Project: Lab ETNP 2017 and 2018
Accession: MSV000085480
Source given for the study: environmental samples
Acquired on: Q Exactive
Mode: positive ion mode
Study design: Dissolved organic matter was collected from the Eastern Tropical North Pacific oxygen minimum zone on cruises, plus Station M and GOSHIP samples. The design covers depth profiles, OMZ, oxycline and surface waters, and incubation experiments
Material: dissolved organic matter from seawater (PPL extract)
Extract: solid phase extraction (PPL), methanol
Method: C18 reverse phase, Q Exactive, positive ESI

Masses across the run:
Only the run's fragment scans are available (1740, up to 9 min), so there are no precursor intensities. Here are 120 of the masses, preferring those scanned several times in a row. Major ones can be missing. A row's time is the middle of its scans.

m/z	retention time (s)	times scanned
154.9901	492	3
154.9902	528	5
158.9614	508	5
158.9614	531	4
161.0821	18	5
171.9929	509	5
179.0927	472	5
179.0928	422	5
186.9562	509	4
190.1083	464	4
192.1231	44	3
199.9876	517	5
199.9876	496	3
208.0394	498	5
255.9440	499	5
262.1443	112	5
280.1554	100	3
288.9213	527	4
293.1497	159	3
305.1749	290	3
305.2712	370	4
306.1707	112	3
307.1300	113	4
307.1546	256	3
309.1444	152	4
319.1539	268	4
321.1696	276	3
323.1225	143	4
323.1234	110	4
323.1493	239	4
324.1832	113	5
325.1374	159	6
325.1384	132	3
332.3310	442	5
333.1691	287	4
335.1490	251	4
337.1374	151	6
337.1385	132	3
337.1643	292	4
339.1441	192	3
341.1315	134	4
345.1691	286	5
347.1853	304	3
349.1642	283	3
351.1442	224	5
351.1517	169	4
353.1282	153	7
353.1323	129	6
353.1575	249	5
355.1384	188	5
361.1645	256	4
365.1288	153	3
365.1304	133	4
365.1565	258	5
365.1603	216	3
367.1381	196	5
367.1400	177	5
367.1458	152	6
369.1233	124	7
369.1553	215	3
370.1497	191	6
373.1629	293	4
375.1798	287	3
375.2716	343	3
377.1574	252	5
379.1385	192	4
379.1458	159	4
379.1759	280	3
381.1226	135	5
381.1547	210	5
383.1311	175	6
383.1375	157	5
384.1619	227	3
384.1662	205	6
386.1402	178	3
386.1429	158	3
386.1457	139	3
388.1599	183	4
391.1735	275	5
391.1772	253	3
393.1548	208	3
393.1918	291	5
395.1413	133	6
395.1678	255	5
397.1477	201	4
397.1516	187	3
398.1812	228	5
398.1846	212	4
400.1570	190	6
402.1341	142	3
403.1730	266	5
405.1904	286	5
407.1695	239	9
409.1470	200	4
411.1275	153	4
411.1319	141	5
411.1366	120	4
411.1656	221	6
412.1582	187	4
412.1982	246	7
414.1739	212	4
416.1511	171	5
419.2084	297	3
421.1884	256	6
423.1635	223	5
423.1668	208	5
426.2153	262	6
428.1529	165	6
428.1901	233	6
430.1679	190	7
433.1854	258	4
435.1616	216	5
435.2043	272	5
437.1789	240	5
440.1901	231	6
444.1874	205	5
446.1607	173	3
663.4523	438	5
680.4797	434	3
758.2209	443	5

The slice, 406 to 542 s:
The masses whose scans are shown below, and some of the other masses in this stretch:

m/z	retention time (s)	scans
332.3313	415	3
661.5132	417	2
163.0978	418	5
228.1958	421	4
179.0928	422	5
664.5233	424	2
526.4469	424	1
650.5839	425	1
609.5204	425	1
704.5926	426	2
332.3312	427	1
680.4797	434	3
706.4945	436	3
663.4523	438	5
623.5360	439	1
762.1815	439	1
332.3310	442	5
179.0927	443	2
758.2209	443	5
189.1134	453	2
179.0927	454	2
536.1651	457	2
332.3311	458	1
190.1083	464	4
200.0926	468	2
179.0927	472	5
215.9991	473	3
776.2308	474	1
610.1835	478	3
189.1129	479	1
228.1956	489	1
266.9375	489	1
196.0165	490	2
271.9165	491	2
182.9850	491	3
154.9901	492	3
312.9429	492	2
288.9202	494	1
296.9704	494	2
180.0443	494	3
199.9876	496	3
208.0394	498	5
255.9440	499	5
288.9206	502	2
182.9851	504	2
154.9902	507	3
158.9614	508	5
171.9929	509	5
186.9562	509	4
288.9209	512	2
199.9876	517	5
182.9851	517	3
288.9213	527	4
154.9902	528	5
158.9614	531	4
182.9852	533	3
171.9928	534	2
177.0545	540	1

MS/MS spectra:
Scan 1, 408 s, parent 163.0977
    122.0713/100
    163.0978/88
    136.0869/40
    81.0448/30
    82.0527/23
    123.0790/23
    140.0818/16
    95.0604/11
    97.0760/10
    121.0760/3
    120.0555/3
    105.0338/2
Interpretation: Composition C8H11N4+; not identified further. Confidence 1.00.
Peak assignments: m/z 163.0978 C8H11N4+ precursor | m/z 136.0869 C7H10N3+ loss of HCN | m/z 123.0790 C6H9N3+• | m/z 122.0713 C6H8N3+ loss of C2H3N | m/z 97.0760 C5H9N2+ loss of C3H2N2 | m/z 95.0604 C5H7N2+ loss of C3H4N2 | m/z 81.0448 C4H5N2+ loss of C4H6N2

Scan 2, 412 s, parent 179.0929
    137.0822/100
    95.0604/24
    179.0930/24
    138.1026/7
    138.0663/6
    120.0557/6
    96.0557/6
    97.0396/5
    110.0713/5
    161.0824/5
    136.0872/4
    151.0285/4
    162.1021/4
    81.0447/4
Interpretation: Composition C8H11N4O+; not identified further. Confidence 1.00.
Peak assignments: m/z 179.0930 C8H11N4O+ precursor | m/z 161.0824 C8H9N4+ loss of H2O | m/z 138.0663 C6H8N3O+ loss of C2H3N | m/z 137.0822 C6H9N4+ loss of C2H2O | m/z 136.0872 C7H10N3+ loss of HNCO | m/z 120.0557 C6H6N3+ loss of C2H5NO | m/z 110.0713 C5H8N3+ loss of C3H3NO | m/z 97.0396 C4H5N2O+ loss of C4H6N2 | m/z 96.0557 C4H6N3+ loss of C4H5NO | m/z 95.0604 C5H7N2+ loss of C3H4N2O

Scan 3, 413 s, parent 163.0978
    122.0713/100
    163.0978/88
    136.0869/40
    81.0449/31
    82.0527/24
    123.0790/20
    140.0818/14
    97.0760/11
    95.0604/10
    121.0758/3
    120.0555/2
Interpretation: Composition C8H11N4+; not identified further. Confidence 1.00.
Peak assignments: m/z 163.0978 C8H11N4+ precursor | m/z 136.0869 C7H10N3+ loss of HCN | m/z 123.0790 C6H9N3+• | m/z 122.0713 C6H8N3+ loss of C2H3N | m/z 97.0760 C5H9N2+ loss of C3H2N2 | m/z 95.0604 C5H7N2+ loss of C3H4N2 | m/z 81.0449 C4H5N2+ loss of C4H6N2

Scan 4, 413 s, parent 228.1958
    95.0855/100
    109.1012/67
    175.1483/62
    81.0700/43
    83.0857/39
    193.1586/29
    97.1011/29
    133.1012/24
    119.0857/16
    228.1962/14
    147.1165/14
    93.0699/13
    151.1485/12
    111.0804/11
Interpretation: Composition C13H26NO2+; not identified further. Confidence 1.00. Class: Fatty Acyls.
Peak assignments: m/z 228.1962 C13H26NO2+ precursor | m/z 193.1586 C13H21O+ loss of H2O + NH3 | m/z 175.1483 C13H19+ loss of 2 H2O + NH3 | m/z 151.1485 C11H19+ loss of C2H7NO2 | m/z 147.1165 C11H15+ | m/z 133.1012 C10H13+ | m/z 119.0857 C9H11+ | m/z 111.0804 C7H11O+ | m/z 109.1012 C8H13+ | m/z 97.1011 C7H13+ | m/z 95.0855 C7H11+ | m/z 93.0699 C7H9+ | m/z 83.0857 C6H11+ | m/z 81.0700 C6H9+

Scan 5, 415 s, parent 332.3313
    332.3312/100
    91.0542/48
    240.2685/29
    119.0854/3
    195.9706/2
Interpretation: [M]+ of C23H42N: Benzyl-dimethyl-tetradecylammonium, CCCCCCCCCCCCCC[N+](C)(C)Cc1ccccc1, or an isomer much like it. Confidence 0.99. Class: Benzene and substituted derivatives.
Peak assignments: m/z 332.3312 C23H42N+ precursor | m/z 240.2685 C16H34N+ loss of C7H8 | m/z 119.0854 C9H11+ | m/z 91.0542 C7H7+

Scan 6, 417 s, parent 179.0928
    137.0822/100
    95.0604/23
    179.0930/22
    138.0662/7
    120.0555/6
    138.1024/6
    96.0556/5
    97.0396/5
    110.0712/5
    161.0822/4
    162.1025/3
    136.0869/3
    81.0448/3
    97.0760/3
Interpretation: Composition C8H11N4O+; not identified further. Confidence 0.96.
Peak assignments: m/z 179.0930 C8H11N4O+ precursor | m/z 161.0822 C8H9N4+ loss of H2O | m/z 138.0662 C6H8N3O+ loss of C2H3N | m/z 137.0822 C6H9N4+ loss of C2H2O | m/z 120.0555 C6H6N3+ loss of C2H5NO | m/z 110.0712 C5H8N3+ loss of C3H3NO | m/z 97.0396 C4H5N2O+ loss of C4H6N2 | m/z 96.0556 C4H6N3+ loss of C4H5NO | m/z 95.0604 C5H7N2+ loss of C3H4N2O

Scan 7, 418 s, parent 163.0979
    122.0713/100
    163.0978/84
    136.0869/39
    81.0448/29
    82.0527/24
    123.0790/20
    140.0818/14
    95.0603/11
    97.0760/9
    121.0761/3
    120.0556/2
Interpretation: Composition C8H11N4+; not identified further. Confidence 1.00.
Peak assignments: m/z 163.0978 C8H11N4+ precursor | m/z 136.0869 C7H10N3+ loss of HCN | m/z 123.0790 C6H9N3+• | m/z 122.0713 C6H8N3+ loss of C2H3N | m/z 97.0760 C5H9N2+ loss of C3H2N2 | m/z 95.0603 C5H7N2+ loss of C3H4N2 | m/z 81.0448 C4H5N2+ loss of C4H6N2

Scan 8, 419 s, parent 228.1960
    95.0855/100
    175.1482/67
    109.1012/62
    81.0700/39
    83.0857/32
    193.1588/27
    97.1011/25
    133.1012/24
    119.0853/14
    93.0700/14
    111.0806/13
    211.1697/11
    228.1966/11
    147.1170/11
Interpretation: Composition C13H26NO2+; not identified further. Confidence 1.00.
Peak assignments: m/z 228.1966 C13H26NO2+ precursor | m/z 211.1697 C13H23O2+ loss of NH3 | m/z 193.1588 C13H21O+ loss of H2O + NH3 | m/z 175.1482 C13H19+ loss of 2 H2O + NH3 | m/z 147.1170 C11H15+ | m/z 133.1012 C10H13+ | m/z 119.0853 C9H11+ | m/z 111.0806 C7H11O+ | m/z 109.1012 C8H13+ | m/z 97.1011 C7H13+ | m/z 95.0855 C7H11+ | m/z 93.0700 C7H9+ | m/z 83.0857 C6H11+ | m/z 81.0700 C6H9+

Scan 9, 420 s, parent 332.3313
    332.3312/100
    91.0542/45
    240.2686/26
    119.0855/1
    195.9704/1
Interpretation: [M]+ of C23H42N: Benzyl-dimethyl-tetradecylammonium, CCCCCCCCCCCCCC[N+](C)(C)Cc1ccccc1, or an isomer much like it. Confidence 0.99. Class: Benzene and substituted derivatives.
Peak assignments: m/z 332.3312 C23H42N+ precursor | m/z 240.2686 C16H34N+ loss of C7H8 | m/z 91.0542 C7H7+

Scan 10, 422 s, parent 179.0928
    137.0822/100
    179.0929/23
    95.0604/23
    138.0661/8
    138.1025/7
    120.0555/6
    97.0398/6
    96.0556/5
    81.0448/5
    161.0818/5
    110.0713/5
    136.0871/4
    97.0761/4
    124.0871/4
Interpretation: Composition C8H11N4O+; not identified further. Confidence 0.96.
Peak assignments: m/z 179.0929 C8H11N4O+ precursor | m/z 161.0818 C8H9N4+ loss of H2O | m/z 138.0661 C6H8N3O+ loss of C2H3N | m/z 137.0822 C6H9N4+ loss of C2H2O | m/z 136.0871 C7H10N3+ loss of HNCO | m/z 120.0555 C6H6N3+ loss of C2H5NO | m/z 110.0713 C5H8N3+ loss of C3H3NO | m/z 97.0398 C4H5N2O+ loss of C4H6N2 | m/z 96.0556 C4H6N3+ loss of C4H5NO | m/z 95.0604 C5H7N2+ loss of C3H4N2O | m/z 81.0448 C4H5N2+ loss of C4H6N2O

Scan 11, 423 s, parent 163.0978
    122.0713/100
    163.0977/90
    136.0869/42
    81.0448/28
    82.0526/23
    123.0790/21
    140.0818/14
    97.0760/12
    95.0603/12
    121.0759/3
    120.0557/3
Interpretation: Composition C8H11N4+; not identified further. Confidence 1.00.
Peak assignments: m/z 163.0977 C8H11N4+ precursor | m/z 136.0869 C7H10N3+ loss of HCN | m/z 123.0790 C6H9N3+• | m/z 122.0713 C6H8N3+ loss of C2H3N | m/z 97.0760 C5H9N2+ loss of C3H2N2 | m/z 95.0603 C5H7N2+ loss of C3H4N2 | m/z 81.0448 C4H5N2+ loss of C4H6N2

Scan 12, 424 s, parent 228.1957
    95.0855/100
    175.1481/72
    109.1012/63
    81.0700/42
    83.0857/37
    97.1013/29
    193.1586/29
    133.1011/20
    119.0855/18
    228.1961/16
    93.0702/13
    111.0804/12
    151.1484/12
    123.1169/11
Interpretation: Composition C13H26NO2+; not identified further. Confidence 1.00. Class: Fatty Acyls.
Peak assignments: m/z 228.1961 C13H26NO2+ precursor | m/z 193.1586 C13H21O+ loss of H2O + NH3 | m/z 175.1481 C13H19+ loss of 2 H2O + NH3 | m/z 151.1484 C11H19+ loss of C2H7NO2 | m/z 133.1011 C10H13+ | m/z 123.1169 C9H15+ | m/z 119.0855 C9H11+ | m/z 111.0804 C7H11O+ | m/z 109.1012 C8H13+ | m/z 97.1013 C7H13+ | m/z 95.0855 C7H11+ | m/z 93.0702 C7H9+ | m/z 83.0857 C6H11+ | m/z 81.0700 C6H9+

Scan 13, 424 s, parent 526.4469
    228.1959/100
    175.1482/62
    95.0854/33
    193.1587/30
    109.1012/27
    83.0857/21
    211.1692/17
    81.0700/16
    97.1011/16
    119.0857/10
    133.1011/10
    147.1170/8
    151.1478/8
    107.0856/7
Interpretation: Ion formula probably C31H60NO5+. This scan alone may not settle the call. Confidence 0.90.
Peak assignments: m/z 228.1959 C13H26NO2+ | m/z 211.1692 C13H23O2+ | m/z 193.1587 C13H21O+ | m/z 175.1482 C13H19+ | m/z 151.1478 C11H19+ | m/z 147.1170 C11H15+ | m/z 133.1011 C10H13+ | m/z 119.0857 C9H11+ | m/z 109.1012 C8H13+ | m/z 107.0856 C8H11+ | m/z 97.1011 C7H13+ | m/z 95.0854 C7H11+ | m/z 83.0857 C6H11+ | m/z 81.0700 C6H9+

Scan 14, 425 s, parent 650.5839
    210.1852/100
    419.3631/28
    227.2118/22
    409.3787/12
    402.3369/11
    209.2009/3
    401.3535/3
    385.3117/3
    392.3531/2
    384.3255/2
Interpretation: Tentative formulas, best first: C39H76N3O4+, score 0.10.

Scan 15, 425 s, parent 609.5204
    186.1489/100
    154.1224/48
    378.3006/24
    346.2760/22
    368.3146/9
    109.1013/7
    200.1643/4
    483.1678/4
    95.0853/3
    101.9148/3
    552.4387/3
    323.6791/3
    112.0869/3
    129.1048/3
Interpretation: Tentative formulas, best first: C36H69N2O5+, score 0.56. If C36H69N2O5+: assigned ions: 378.3006 C23H40NO3+, 368.3146 C22H42NO3+, 186.1489 C10H20NO2+, 154.1224 C9H16NO+, 109.1013 C8H13+.

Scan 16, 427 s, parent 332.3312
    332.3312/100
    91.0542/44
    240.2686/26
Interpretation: [M]+ of C23H42N: Benzyl-dimethyl-tetradecylammonium, CCCCCCCCCCCCCC[N+](C)(C)Cc1ccccc1, or an isomer much like it. Confidence 0.99.
Peak assignments: m/z 332.3312 C23H42N+ precursor | m/z 240.2686 C16H34N+ loss of C7H8 | m/z 91.0542 C7H7+

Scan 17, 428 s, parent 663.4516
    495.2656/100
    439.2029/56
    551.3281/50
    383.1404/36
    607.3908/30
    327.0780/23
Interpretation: Neutral formula C42H63O4P ([M+H]+); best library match Tris(2,4-di-tert-butylphenyl)phosphate, SMILES CC(C)(C)c1ccc(OP(=O)(Oc2ccc(C(C)(C)C)cc2C(C)(C)C)Oc2ccc(C(C)(C)C)cc2C(C)(C)C)c(C(C)(C)C)c1. Stereochemistry is not determined.
Peak assignments: m/z 607.3908 C38H56O4P+ loss of C4H8 | m/z 551.3281 C34H48O4P+ | m/z 495.2656 C30H40O4P+ | m/z 439.2029 C26H32O4P+ | m/z 383.1404 C22H24O4P+

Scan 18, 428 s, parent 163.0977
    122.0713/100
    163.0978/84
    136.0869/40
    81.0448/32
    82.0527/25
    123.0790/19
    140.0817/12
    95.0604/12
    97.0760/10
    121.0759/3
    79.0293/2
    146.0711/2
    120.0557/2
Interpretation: Composition C8H11N4+; not identified further. Confidence 1.00.
Peak assignments: m/z 163.0978 C8H11N4+ precursor | m/z 136.0869 C7H10N3+ loss of HCN | m/z 123.0790 C6H9N3+• | m/z 122.0713 C6H8N3+ loss of C2H3N | m/z 97.0760 C5H9N2+ loss of C3H2N2 | m/z 95.0604 C5H7N2+ loss of C3H4N2 | m/z 81.0448 C4H5N2+ loss of C4H6N2

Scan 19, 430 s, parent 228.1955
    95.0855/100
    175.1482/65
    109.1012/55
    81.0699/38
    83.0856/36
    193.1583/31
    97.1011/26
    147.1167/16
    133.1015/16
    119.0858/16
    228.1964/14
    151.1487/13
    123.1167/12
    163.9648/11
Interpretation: Composition C13H26NO2+; not identified further. Confidence 1.00.
Peak assignments: m/z 228.1964 C13H26NO2+ precursor | m/z 193.1583 C13H21O+ loss of H2O + NH3 | m/z 175.1482 C13H19+ loss of 2 H2O + NH3 | m/z 151.1487 C11H19+ loss of C2H7NO2 | m/z 147.1167 C11H15+ | m/z 133.1015 C10H13+ | m/z 123.1167 C9H15+ | m/z 119.0858 C9H11+ | m/z 109.1012 C8H13+ | m/z 97.1011 C7H13+ | m/z 95.0855 C7H11+ | m/z 83.0856 C6H11+ | m/z 81.0699 C6H9+

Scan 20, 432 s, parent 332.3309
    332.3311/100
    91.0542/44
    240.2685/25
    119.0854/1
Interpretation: [M]+ of C23H42N: Benzyl-dimethyl-tetradecylammonium, CCCCCCCCCCCCCC[N+](C)(C)Cc1ccccc1, or an isomer much like it. Confidence 0.99. Class: Benzene and substituted derivatives.
Peak assignments: m/z 332.3311 C23H42N+ precursor | m/z 240.2685 C16H34N+ loss of C7H8 | m/z 91.0542 C7H7+

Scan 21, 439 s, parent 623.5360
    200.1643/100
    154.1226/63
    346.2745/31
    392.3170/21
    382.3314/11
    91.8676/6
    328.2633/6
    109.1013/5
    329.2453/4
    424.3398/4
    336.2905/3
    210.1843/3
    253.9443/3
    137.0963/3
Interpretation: Tentative formulas, best first: C37H71N2O5+, score 0.53. If C37H71N2O5+: peaks explained: 392.3170 C24H42NO3+, 382.3314 C23H44NO3+, 328.2633 C22H34NO+, 200.1643 C11H22NO2+, 154.1226 C9H16NO+, 109.1013 C8H13+.

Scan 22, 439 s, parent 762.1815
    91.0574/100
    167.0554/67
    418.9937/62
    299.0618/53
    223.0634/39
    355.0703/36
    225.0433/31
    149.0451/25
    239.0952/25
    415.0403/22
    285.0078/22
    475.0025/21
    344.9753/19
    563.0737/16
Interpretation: Reads as siloxane background ion. Confidence 0.95.

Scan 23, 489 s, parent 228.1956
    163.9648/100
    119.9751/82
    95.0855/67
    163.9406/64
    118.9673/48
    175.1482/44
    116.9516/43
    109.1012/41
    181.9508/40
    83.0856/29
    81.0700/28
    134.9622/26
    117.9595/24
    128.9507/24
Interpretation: Ion formula probably C13H26NO2+. This spectrum alone may not be enough to confirm it. Some main peaks are unassigned, so the spectrum may be mixed.

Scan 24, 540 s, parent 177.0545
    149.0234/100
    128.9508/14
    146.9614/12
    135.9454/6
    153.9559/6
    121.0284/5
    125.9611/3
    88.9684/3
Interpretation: Tentatively Monoethyl phthalate, CCOC(=O)c1ccccc1C(=O)O (C10H10O4, [M+H-H2O]+). Confidence 0.56.
Ranked candidates for C10H10O4 [M+H-H2O]+: Monoethyl phthalate, CCOC(=O)c1ccccc1C(=O)O: 0.56 | none of these: 0.44
Peak assignments: m/z 149.0234 C8H5O3+ loss of C2H4 | m/z 121.0284 C7H5O2+ loss of C3H4O

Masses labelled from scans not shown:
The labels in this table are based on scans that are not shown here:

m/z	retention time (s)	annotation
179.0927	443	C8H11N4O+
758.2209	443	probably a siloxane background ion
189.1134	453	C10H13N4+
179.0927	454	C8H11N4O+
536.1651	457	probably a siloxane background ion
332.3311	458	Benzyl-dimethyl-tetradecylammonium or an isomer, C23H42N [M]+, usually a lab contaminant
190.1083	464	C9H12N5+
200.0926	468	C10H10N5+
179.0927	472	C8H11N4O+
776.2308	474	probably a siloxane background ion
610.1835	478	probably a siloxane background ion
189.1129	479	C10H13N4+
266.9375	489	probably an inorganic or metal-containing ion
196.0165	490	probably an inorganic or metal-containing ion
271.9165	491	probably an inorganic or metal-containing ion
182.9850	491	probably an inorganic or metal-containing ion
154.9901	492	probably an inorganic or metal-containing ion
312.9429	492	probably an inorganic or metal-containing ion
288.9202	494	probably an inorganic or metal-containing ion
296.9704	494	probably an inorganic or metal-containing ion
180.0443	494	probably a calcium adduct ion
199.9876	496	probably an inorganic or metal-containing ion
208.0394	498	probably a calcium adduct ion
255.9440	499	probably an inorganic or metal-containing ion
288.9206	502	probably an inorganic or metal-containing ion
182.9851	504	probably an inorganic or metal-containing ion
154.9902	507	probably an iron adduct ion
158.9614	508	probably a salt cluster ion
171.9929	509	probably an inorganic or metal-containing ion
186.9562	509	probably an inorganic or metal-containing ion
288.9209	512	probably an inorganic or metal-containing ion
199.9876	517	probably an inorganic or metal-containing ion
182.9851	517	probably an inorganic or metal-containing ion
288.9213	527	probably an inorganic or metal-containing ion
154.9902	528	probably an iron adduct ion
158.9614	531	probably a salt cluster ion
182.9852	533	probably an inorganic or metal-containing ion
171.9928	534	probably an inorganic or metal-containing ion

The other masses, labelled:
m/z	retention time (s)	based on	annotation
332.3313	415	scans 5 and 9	Benzyl-dimethyl-tetradecylammonium or an isomer, C23H42N [M]+, usually a lab contaminant
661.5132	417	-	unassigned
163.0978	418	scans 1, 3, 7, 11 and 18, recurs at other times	C8H11N4+ (perhaps background, or a peak's tail)
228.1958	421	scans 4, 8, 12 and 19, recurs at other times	C13H26NO2+ (perhaps background, or a peak's tail)
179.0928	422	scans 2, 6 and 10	C8H11N4O+
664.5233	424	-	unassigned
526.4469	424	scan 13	tentatively C31H60NO5+
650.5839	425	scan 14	unassigned
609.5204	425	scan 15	unassigned
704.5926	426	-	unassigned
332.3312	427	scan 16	Benzyl-dimethyl-tetradecylammonium or an isomer, C23H42N [M]+, usually a lab contaminant
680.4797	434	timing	probably [M+NH4]+ of the molecule that gives 663.4523 (putatively Tris(2,4-di-tert-butylphenyl)phosphate), usually a lab contaminant
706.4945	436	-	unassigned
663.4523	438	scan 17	putatively Tris(2,4-di-tert-butylphenyl)phosphate, C42H63O4P [M+H]+, usually a lab contaminant
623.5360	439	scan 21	unassigned
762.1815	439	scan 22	probably a siloxane background ion
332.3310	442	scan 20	Benzyl-dimethyl-tetradecylammonium or an isomer, C23H42N [M]+, usually a lab contaminant
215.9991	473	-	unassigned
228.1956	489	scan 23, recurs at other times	tentatively C13H26NO2+ (the spectrum may be mixed) (perhaps background, or a peak's tail)
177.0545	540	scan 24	tentatively Monoethyl phthalate, C10H10O4 [M+H-H2O]+, usually a lab contaminant

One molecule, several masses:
- At 438 s, 2 masses probably come from one molecule, putatively Tris(2,4-di-tert-butylphenyl)phosphate (C42H63O4P), usually a lab contaminant: 663.4523 [M+H]+ and 680.4797 [M+NH4]+.